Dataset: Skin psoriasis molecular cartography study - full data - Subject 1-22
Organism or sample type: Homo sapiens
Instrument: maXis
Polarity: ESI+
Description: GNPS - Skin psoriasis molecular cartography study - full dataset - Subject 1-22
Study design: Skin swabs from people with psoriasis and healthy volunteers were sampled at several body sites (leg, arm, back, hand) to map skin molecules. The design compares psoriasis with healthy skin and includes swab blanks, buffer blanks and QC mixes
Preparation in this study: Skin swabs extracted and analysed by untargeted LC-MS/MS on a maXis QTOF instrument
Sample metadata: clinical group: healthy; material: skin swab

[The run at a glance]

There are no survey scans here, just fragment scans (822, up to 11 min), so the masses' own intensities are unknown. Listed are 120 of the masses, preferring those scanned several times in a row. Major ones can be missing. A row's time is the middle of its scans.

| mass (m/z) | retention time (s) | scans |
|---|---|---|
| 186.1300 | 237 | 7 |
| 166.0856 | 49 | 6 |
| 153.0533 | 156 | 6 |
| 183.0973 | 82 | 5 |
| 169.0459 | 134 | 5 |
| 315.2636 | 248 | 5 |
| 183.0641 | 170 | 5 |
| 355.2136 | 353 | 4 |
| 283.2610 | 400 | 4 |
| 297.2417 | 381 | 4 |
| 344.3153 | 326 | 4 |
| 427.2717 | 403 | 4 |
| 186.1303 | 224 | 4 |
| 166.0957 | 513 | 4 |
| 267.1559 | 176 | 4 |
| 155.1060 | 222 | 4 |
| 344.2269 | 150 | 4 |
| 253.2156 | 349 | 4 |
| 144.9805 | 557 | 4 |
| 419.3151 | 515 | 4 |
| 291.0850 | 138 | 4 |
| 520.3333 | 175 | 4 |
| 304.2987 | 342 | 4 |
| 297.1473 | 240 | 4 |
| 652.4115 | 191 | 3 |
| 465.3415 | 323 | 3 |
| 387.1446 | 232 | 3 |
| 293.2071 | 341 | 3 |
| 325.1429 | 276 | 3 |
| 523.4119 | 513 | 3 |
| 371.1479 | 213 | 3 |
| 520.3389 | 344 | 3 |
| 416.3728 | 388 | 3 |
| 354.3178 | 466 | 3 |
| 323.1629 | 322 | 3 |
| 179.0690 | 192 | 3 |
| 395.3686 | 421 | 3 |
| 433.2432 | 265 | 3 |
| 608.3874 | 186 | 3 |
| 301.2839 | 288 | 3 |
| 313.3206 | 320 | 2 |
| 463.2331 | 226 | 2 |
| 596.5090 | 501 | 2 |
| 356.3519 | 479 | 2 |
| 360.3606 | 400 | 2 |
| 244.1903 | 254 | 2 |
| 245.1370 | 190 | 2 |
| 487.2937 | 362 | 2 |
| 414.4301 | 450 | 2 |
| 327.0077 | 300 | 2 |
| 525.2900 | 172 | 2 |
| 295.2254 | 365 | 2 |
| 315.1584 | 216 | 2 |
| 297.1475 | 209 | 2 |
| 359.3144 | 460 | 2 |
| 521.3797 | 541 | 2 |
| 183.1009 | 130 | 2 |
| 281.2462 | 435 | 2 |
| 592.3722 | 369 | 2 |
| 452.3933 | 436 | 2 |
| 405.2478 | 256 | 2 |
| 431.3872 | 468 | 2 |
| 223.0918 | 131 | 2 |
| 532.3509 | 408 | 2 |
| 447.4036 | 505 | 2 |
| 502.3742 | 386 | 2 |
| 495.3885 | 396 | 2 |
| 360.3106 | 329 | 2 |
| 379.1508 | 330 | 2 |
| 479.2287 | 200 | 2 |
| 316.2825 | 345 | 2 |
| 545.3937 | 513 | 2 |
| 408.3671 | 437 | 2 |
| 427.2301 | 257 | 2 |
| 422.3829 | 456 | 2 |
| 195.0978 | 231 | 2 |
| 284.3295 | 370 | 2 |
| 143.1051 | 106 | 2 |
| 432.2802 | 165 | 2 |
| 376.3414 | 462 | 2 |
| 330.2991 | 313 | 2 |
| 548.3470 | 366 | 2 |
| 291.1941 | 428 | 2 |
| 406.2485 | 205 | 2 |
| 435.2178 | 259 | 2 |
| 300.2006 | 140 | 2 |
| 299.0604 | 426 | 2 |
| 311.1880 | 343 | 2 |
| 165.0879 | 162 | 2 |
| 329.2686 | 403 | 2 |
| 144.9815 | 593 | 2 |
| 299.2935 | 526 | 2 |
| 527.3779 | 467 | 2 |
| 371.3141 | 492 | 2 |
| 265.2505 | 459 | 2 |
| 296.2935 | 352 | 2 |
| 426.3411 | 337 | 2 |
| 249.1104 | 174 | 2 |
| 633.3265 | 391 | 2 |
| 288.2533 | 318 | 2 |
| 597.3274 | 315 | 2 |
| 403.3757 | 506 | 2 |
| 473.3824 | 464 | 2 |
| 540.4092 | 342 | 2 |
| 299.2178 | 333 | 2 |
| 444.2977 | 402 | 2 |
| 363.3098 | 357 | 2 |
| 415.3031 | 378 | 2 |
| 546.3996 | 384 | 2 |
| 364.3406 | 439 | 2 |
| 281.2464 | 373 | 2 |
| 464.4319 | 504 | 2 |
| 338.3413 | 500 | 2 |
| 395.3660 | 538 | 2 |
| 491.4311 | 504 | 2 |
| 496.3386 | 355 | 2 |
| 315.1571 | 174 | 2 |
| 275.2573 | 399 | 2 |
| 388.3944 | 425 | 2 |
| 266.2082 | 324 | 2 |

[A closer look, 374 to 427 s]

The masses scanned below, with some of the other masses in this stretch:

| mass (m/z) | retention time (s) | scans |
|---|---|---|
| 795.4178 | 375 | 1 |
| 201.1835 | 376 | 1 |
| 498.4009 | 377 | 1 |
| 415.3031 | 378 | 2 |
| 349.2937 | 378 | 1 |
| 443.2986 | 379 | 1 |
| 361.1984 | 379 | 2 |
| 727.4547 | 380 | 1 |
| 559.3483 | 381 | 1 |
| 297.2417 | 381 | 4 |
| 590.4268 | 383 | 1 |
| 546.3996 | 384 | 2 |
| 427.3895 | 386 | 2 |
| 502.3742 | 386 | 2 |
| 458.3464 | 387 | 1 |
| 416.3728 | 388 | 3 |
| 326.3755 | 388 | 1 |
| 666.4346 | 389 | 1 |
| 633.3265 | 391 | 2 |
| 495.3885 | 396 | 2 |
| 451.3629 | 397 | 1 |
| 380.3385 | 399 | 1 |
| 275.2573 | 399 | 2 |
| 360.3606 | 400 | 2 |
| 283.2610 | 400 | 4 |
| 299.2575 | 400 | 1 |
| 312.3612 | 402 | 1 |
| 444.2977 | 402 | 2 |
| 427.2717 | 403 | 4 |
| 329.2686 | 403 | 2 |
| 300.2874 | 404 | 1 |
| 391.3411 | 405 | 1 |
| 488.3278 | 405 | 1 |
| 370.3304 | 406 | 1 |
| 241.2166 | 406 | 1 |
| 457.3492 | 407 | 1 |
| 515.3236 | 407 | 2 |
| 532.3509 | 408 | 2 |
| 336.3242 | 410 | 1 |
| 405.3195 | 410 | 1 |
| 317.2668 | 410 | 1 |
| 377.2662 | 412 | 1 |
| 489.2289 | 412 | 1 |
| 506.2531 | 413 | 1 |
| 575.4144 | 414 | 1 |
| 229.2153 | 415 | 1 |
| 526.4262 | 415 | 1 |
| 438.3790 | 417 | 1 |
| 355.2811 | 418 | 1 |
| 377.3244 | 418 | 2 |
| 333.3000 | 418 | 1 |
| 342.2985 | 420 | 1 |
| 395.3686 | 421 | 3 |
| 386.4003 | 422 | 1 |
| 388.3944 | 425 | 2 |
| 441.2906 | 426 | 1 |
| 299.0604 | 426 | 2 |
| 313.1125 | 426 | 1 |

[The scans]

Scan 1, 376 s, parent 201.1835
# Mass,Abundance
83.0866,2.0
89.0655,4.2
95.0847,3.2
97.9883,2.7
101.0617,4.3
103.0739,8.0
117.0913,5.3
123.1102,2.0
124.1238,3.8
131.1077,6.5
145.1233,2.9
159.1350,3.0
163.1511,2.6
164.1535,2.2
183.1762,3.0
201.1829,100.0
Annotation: Ion formula probably C12H25O2+.

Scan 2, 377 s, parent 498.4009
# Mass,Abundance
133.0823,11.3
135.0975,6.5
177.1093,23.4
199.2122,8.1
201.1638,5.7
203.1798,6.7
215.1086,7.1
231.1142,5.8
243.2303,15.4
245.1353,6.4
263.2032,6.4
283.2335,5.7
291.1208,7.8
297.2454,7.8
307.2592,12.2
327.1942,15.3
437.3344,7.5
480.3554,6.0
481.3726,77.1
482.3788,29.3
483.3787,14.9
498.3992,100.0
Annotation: The ion is C25H56NO8+. A better scan would help confirm this.

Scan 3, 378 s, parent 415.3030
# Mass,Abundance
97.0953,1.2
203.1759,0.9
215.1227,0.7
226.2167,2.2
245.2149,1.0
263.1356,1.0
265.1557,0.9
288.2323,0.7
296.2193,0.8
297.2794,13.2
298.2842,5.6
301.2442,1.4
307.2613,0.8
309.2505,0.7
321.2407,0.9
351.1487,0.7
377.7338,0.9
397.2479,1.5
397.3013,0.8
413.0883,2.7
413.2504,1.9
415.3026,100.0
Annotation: Ion C21H44NaO6+, likely [M+Na]+ of C21H44O6; structure open. Likely class: Organooxygen compounds. This ion alone may not settle the call.
Peaks:
  297.2794 C19H37O2+
  415.3026 precursor

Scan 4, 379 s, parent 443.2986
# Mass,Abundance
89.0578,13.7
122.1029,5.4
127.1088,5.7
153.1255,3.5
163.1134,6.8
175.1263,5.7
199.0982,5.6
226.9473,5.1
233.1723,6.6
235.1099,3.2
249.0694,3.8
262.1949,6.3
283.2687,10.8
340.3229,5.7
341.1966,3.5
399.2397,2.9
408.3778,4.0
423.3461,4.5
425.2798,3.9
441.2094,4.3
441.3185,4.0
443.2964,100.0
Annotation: Ion formula probably C22H44NaO7+. This ion alone may not settle the call.

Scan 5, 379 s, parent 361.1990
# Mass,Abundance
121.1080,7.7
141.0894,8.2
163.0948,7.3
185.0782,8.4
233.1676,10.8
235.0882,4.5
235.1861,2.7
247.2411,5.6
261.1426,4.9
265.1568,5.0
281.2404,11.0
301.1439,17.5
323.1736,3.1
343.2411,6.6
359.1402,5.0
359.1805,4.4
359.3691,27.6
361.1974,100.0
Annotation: Ion formula probably C19H30NaO5+. This ion alone may not settle the call.

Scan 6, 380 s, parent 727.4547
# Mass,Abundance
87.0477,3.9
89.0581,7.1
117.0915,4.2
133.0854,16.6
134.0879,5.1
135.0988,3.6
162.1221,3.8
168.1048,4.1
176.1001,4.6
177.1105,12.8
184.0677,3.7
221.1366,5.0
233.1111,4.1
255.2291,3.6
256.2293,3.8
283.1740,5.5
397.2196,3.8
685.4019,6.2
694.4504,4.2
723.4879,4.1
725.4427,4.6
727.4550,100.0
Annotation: Ion formula probably C37H68NaO12+. This ion alone may not settle the call.

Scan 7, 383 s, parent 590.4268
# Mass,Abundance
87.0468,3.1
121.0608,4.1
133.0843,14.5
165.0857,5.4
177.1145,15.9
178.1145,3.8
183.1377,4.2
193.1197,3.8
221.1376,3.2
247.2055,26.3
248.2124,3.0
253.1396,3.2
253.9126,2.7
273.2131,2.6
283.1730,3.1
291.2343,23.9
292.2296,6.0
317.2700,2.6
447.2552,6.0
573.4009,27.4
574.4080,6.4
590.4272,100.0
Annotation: Ion formula probably C31H60NO9+.
Peaks:
  183.1377 C11H19O2+
  247.2055 C17H27O+
  248.2124 C17H28O+•
  283.1730 C12H27O7+
  447.2552 C22H39O9+
  573.4009 C31H57O9+ (loss of NH3)
  590.4272 precursor

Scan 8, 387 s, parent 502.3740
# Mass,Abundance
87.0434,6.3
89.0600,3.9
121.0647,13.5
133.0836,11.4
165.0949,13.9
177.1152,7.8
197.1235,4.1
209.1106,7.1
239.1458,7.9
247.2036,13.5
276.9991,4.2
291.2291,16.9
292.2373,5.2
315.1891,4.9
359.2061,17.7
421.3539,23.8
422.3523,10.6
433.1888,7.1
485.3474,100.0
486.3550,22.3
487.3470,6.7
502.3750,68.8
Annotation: Ion formula probably C27H52NO7+. A better scan would help confirm this.
Peaks:
  87.0434 C4H7O2+
  121.0647 C8H9O+
  247.2036 C17H27O+
  359.2061 C18H31O7+
  485.3474 C27H49O7+ (loss of NH3)
  502.3750 precursor

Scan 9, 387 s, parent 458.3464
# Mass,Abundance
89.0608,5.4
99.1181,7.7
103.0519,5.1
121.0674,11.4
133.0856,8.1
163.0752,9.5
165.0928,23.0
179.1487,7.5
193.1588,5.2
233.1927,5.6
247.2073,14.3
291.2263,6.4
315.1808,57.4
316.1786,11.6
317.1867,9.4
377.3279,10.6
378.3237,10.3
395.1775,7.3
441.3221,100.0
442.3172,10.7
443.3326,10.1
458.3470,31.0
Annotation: Ion C25H48NO6+, likely [M+NH4]+ of C25H44O6; structure open. Likely class: Benzene and substituted derivatives. A better scan would help confirm this.
Candidates for C25H44O6 [M+NH4]+, with the chance of each:
  CCCCCCC(C)(C)c1ccc(OCCOCCOCCOCCOCCO)cc1, p=45%
  CCCCCCCCCc1ccc(OCCOCCOCCOCCOCCO)cc1, p=5%
  CCC(C)CCC(CC)c1ccc(OCCOCCOCCOCCOCCO)cc1, p=3%
  CCCCCC(C)(CC)c1ccc(OCCOCCOCCOCCOCCO)cc1, p=3%
  not listed, p=44%
Peaks:
  163.0752 C10H11O2+
  193.1588 C13H21O+
  315.1808 C16H27O6+
  441.3221 C25H45O6+ (loss of NH3)
  442.3172 C24H44NO6+ (loss of CH4)
  458.3470 precursor

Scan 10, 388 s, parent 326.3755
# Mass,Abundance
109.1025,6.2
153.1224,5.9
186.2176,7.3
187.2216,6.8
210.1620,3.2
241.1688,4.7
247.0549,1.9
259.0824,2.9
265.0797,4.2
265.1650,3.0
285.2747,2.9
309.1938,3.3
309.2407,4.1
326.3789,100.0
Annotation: Ion formula probably C22H48N+. A better scan would help confirm this.

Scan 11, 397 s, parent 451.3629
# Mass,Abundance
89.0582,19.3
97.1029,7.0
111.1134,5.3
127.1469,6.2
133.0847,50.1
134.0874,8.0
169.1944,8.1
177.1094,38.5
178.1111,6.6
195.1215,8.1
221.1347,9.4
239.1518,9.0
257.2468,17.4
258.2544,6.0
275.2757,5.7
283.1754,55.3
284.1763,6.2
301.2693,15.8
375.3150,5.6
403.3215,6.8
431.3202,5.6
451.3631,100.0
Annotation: Ion C24H51O7+, likely [M+H]+ of C24H50O7; structure open. A better scan would help confirm this.
Candidates for C24H50O7 [M+H]+, with the chance of each:
  Hexaethylene glycol monododecyl ether, CCCCCCCCCCCCOCCOCCOCCOCCOCCOCCO, p=31%
  CCCCCCCC(CCCC)OCCOCCOCCOCCOCCOCCO, p=3%
  CC(C)CC(C)CC(CC(C)C)OCCOCCOCCOCCOCCOCCO, p=3%
  CCCCCCCCOCCOCCOCCOCCOCCOCCCCCCO, p=3%
  CCCCCCCCCCCCC(O)COCCOCCOCCOCCOCCO, p=3%
  not listed, p=57%
Peaks:
  127.1469 C9H19+
  169.1944 C12H25+
  195.1215 C8H19O5+
  257.2468 C16H33O2+
  283.1754 C12H27O7+
  451.3631 precursor

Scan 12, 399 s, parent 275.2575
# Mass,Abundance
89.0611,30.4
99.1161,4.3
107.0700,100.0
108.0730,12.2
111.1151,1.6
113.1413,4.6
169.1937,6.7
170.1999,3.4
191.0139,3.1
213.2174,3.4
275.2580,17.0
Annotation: Tentatively 2-(2-dodecoxyethoxy)ethanol, CCCCCCCCCCCCOCCOCCO or a related isomer (C16H34O3, [M+H]+). Likely class: Organooxygen compounds. A better scan would help confirm this.
Peaks:
  99.1161 C7H15+
  107.0700 C4H11O3+
  169.1937 C12H25+
  275.2580 precursor

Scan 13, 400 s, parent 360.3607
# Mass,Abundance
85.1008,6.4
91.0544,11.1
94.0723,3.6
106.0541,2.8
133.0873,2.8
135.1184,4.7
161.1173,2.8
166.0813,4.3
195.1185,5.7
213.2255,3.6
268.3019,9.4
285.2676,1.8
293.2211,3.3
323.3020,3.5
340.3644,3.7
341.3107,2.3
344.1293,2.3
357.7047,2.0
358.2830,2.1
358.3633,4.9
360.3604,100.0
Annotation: Likely Cetalkonium, CCCCCCCCCCCCCCCC[N+](C)(C)Cc1ccccc1 or a close isomer (C25H46N, [M]+).

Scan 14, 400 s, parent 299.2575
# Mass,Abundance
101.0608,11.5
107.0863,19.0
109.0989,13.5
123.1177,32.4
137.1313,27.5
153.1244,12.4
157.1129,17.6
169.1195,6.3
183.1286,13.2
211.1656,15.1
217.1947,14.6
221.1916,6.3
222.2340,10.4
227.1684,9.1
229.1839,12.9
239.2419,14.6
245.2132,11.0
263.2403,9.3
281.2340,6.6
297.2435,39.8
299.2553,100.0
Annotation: Ion C18H35O3+, likely [M+H]+ of C18H34O3; structure open.

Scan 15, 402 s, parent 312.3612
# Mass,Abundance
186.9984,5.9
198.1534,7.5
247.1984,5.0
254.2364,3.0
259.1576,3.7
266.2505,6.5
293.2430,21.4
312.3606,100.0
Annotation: Ion formula probably C21H46N+. A better scan would help confirm this.

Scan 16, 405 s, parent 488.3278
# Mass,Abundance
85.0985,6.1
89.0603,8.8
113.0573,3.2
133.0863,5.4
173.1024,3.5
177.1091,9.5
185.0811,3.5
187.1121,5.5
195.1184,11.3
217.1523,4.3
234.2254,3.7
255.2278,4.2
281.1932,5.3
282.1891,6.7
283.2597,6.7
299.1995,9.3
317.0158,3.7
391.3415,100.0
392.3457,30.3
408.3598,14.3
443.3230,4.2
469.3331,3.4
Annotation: Tentatively CCCCCCCCCCCCCCOCCOCCOCCOCCOS(=O)(=O)O or a related isomer (C22H46O8S, [M+NH4]+). Likely class: Organic sulfuric acids and derivatives.
Peaks:
  89.0603 C4H9O2+
  133.0863 C6H13O3+
  187.1121 C13H15O+
  195.1184 C12H19S+
  281.1932 C13H29O6+
  282.1891 C12H28NO6+
  391.3415 C22H47O5+ (loss of H3NO3S)

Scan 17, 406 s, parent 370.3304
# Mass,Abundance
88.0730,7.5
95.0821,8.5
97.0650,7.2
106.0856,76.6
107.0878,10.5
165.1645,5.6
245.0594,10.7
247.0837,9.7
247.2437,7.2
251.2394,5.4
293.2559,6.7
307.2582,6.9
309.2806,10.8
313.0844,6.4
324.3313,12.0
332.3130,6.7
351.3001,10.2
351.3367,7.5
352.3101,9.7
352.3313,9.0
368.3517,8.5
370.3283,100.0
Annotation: The ion is C22H44NO3+.

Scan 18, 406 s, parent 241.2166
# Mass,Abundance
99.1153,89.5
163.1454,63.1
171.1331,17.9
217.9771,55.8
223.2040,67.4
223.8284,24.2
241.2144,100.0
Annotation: The ion is C15H29O2+.

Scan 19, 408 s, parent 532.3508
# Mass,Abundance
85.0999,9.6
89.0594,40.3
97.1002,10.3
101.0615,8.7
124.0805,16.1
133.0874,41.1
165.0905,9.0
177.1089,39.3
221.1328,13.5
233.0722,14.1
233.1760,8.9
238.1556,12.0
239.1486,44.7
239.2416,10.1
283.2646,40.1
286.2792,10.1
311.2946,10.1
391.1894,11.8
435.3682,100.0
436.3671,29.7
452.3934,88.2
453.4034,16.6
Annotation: Ion formula probably C24H54NO9S+. A better scan would help confirm this.
Peaks:
  85.0999 C6H13+
  89.0594 C4H9O2+
  97.1002 C7H13+
  165.0905 C10H13O2+
  221.1328 C17H17+
  238.1556 C14H22O3+•
  239.1486 C10H23O6+
  435.3682 C24H51O6+ (loss of H3NO3S)

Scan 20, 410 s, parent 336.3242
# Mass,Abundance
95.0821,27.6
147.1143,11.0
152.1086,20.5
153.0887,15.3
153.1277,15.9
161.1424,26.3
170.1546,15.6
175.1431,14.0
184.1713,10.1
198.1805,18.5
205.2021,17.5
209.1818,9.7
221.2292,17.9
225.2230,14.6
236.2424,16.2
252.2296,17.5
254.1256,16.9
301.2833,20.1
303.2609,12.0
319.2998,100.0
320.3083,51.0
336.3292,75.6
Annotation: Tentative formulas, best first: C22H42NO+, score 0.63. If right, neutral C22H41NO, [M+H]+. If C22H42NO+: peaks explained: 319.2998 C22H39O+, 252.2296 C16H30NO+, 170.1546 C10H20NO+, 153.1277 C10H17O+. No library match.

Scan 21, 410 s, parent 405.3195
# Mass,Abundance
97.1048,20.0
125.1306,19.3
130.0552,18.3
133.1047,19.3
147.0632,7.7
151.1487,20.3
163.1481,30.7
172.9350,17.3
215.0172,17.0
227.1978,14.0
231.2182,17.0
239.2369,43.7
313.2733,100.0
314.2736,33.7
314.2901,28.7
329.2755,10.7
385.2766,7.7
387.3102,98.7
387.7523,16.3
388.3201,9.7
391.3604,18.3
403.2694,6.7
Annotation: Ion C22H45O6+, likely [M+H]+ of C22H44O6; structure open. Likely class: Glycerolipids.
Candidates for C22H44O6 [M+H]+, with the chance of each:
  [3-(2,3-dihydroxypropoxy)-2-hydroxypropyl] hexadecanoate, CCCCCCCCCCCCCCCC(=O)OCC(O)COCC(O)CO, p=44%
  [2-(2,3-dihydroxypropoxy)-3-hydroxypropyl] hexadecanoate, CCCCCCCCCCCCCCCC(=O)OCC(CO)OCC(O)CO, p=9%
  CC(C)CCCCCCCCCCCCC(=O)OCC(O)COCC(O)CO, p=7%
  not listed, p=40%
Peaks:
  151.1487 C11H19+
  163.1481 C12H19+
  239.2369 C16H31O+
  313.2733 C19H37O3+ (loss of C3H8O3)
  387.3102 C22H43O5+ (loss of H2O)

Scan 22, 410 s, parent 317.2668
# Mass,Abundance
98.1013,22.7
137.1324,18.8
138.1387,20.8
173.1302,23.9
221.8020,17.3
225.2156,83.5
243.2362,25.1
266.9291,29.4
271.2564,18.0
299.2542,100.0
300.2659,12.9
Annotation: Ion C18H37O4+, likely [M+H]+ of C18H36O4; structure open. Some main peaks are unassigned, so the spectrum may be mixed.

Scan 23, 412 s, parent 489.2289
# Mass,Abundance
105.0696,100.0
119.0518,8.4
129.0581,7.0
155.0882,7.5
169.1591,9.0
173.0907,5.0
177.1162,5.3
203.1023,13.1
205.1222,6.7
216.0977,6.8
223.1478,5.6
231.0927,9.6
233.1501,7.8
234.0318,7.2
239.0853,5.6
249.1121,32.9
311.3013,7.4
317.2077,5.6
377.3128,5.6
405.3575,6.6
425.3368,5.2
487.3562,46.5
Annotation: Ion formula probably C30H33O6+. This ion alone may not settle the call.
Peaks:
  105.0696 C8H9+
  169.1591 C11H21O+
  205.1222 C13H17O2+
  223.1478 C17H19+
  239.0853 C19H11+
  249.1121 C14H17O4+

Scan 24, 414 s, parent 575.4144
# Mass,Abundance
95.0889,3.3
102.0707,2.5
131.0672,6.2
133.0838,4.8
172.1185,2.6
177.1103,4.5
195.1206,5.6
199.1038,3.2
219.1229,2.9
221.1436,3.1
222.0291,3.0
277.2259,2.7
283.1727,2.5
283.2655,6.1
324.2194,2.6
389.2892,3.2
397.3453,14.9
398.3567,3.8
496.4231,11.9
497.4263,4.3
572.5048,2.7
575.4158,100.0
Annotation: Ion formula probably C29H60NaO9+. This ion alone may not settle the call.

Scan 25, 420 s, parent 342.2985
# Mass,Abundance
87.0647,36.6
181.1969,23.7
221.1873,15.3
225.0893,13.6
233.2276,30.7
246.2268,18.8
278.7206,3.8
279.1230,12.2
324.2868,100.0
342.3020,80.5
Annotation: Ion formula probably C20H40NO3+. A better scan would help confirm this.

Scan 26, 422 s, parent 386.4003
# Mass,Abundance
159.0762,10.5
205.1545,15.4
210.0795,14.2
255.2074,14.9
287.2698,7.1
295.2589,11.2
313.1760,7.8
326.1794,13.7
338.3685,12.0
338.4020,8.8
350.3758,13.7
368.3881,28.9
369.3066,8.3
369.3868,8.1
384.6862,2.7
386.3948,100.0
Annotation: Ion formula probably C24H52NO2+.

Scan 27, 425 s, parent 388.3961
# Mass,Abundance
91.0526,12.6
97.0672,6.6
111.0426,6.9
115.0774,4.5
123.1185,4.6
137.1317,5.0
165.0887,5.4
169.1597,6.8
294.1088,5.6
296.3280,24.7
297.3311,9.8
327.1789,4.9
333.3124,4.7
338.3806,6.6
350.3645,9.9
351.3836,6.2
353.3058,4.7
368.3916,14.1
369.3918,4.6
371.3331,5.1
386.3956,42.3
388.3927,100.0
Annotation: The ion is C27H50N+. A better scan would help confirm this.

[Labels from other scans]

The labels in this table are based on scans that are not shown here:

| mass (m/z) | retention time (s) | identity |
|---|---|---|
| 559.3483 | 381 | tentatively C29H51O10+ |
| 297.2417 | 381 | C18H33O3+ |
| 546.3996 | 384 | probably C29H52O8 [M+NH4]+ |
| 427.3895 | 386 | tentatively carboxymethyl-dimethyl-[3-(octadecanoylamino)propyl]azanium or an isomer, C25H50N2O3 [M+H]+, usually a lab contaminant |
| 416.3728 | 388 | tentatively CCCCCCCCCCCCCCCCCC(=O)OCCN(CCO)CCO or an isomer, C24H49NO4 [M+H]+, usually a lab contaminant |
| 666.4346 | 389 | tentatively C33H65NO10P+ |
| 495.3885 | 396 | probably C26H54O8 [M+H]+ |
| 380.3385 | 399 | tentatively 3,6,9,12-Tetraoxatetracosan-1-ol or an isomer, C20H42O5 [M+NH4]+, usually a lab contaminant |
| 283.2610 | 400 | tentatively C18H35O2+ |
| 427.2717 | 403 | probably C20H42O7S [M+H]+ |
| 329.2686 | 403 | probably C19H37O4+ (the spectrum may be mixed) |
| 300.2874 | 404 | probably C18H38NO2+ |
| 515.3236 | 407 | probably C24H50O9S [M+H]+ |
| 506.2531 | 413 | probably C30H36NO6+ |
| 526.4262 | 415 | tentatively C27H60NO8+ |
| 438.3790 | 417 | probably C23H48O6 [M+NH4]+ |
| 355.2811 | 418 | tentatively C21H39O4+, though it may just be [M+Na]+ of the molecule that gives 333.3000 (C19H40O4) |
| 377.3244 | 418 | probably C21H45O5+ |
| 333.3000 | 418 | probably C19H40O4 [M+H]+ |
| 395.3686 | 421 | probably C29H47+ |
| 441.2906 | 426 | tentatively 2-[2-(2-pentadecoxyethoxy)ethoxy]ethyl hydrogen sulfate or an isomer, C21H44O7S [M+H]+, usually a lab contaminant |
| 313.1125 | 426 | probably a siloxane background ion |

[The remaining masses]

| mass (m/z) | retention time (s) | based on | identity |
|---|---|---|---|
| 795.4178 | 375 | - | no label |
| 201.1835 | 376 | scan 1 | tentatively C12H25O2+ |
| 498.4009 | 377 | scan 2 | probably C25H56NO8+ |
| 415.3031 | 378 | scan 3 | probably C21H44O6 [M+Na]+ |
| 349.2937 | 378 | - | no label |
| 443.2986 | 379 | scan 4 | tentatively C22H44NaO7+ |
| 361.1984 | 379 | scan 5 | tentatively C19H30NaO5+ |
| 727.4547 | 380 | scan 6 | tentatively C37H68NaO12+ |
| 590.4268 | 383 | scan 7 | tentatively C31H60NO9+ |
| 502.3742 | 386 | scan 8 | tentatively C27H52NO7+ |
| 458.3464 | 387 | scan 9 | probably C25H44O6 [M+NH4]+ |
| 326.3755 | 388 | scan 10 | tentatively C22H48N+ |
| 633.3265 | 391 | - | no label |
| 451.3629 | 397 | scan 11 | probably C24H50O7 [M+H]+ |
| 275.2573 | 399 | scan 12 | tentatively 2-(2-dodecoxyethoxy)ethanol or an isomer, C16H34O3 [M+H]+, usually a lab contaminant |
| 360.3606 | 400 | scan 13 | likely Cetalkonium or an isomer, C25H46N [M]+, usually a lab contaminant |
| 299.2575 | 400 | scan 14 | probably C18H34O3 [M+H]+ |
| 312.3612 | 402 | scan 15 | tentatively C21H46N+ |
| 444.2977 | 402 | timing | probably [M+NH4]+ of the molecule that gives 427.2717 (C20H42O7S) |
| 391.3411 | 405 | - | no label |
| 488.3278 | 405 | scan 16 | tentatively CCCCCCCCCCCCCCOCCOCCOCCOCCOS(=O)(=O)O or an isomer, C22H46O8S [M+NH4]+, usually a lab contaminant |
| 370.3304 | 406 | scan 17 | probably C22H44NO3+ |
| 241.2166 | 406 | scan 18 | probably C15H29O2+ |
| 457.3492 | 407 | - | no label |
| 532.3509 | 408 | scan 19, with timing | probably [M+NH4]+ of the molecule that gives 515.3236 (C24H50O9S) |
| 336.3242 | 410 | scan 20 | no label |
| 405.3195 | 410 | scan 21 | probably C22H44O6 [M+H]+ |
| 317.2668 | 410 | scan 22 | probably C18H36O4 [M+H]+ (the spectrum may be mixed) |
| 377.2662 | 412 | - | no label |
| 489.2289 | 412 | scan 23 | tentatively C30H33O6+ |
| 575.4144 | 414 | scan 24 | tentatively C29H60NaO9+ |
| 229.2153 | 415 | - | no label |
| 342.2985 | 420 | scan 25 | tentatively C20H40NO3+ |
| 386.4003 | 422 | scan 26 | tentatively C24H52NO2+ |
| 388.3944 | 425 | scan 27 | probably C27H50N+ |
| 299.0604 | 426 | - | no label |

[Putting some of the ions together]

- At 403 s, 2 masses probably come from one molecule, C20H42O7S: 427.2717 [M+H]+ and 444.2977 [M+NH4]+.
- At 407 s, 2 masses probably come from one molecule, C24H50O9S: 515.3236 [M+H]+ and 532.3509 [M+NH4]+.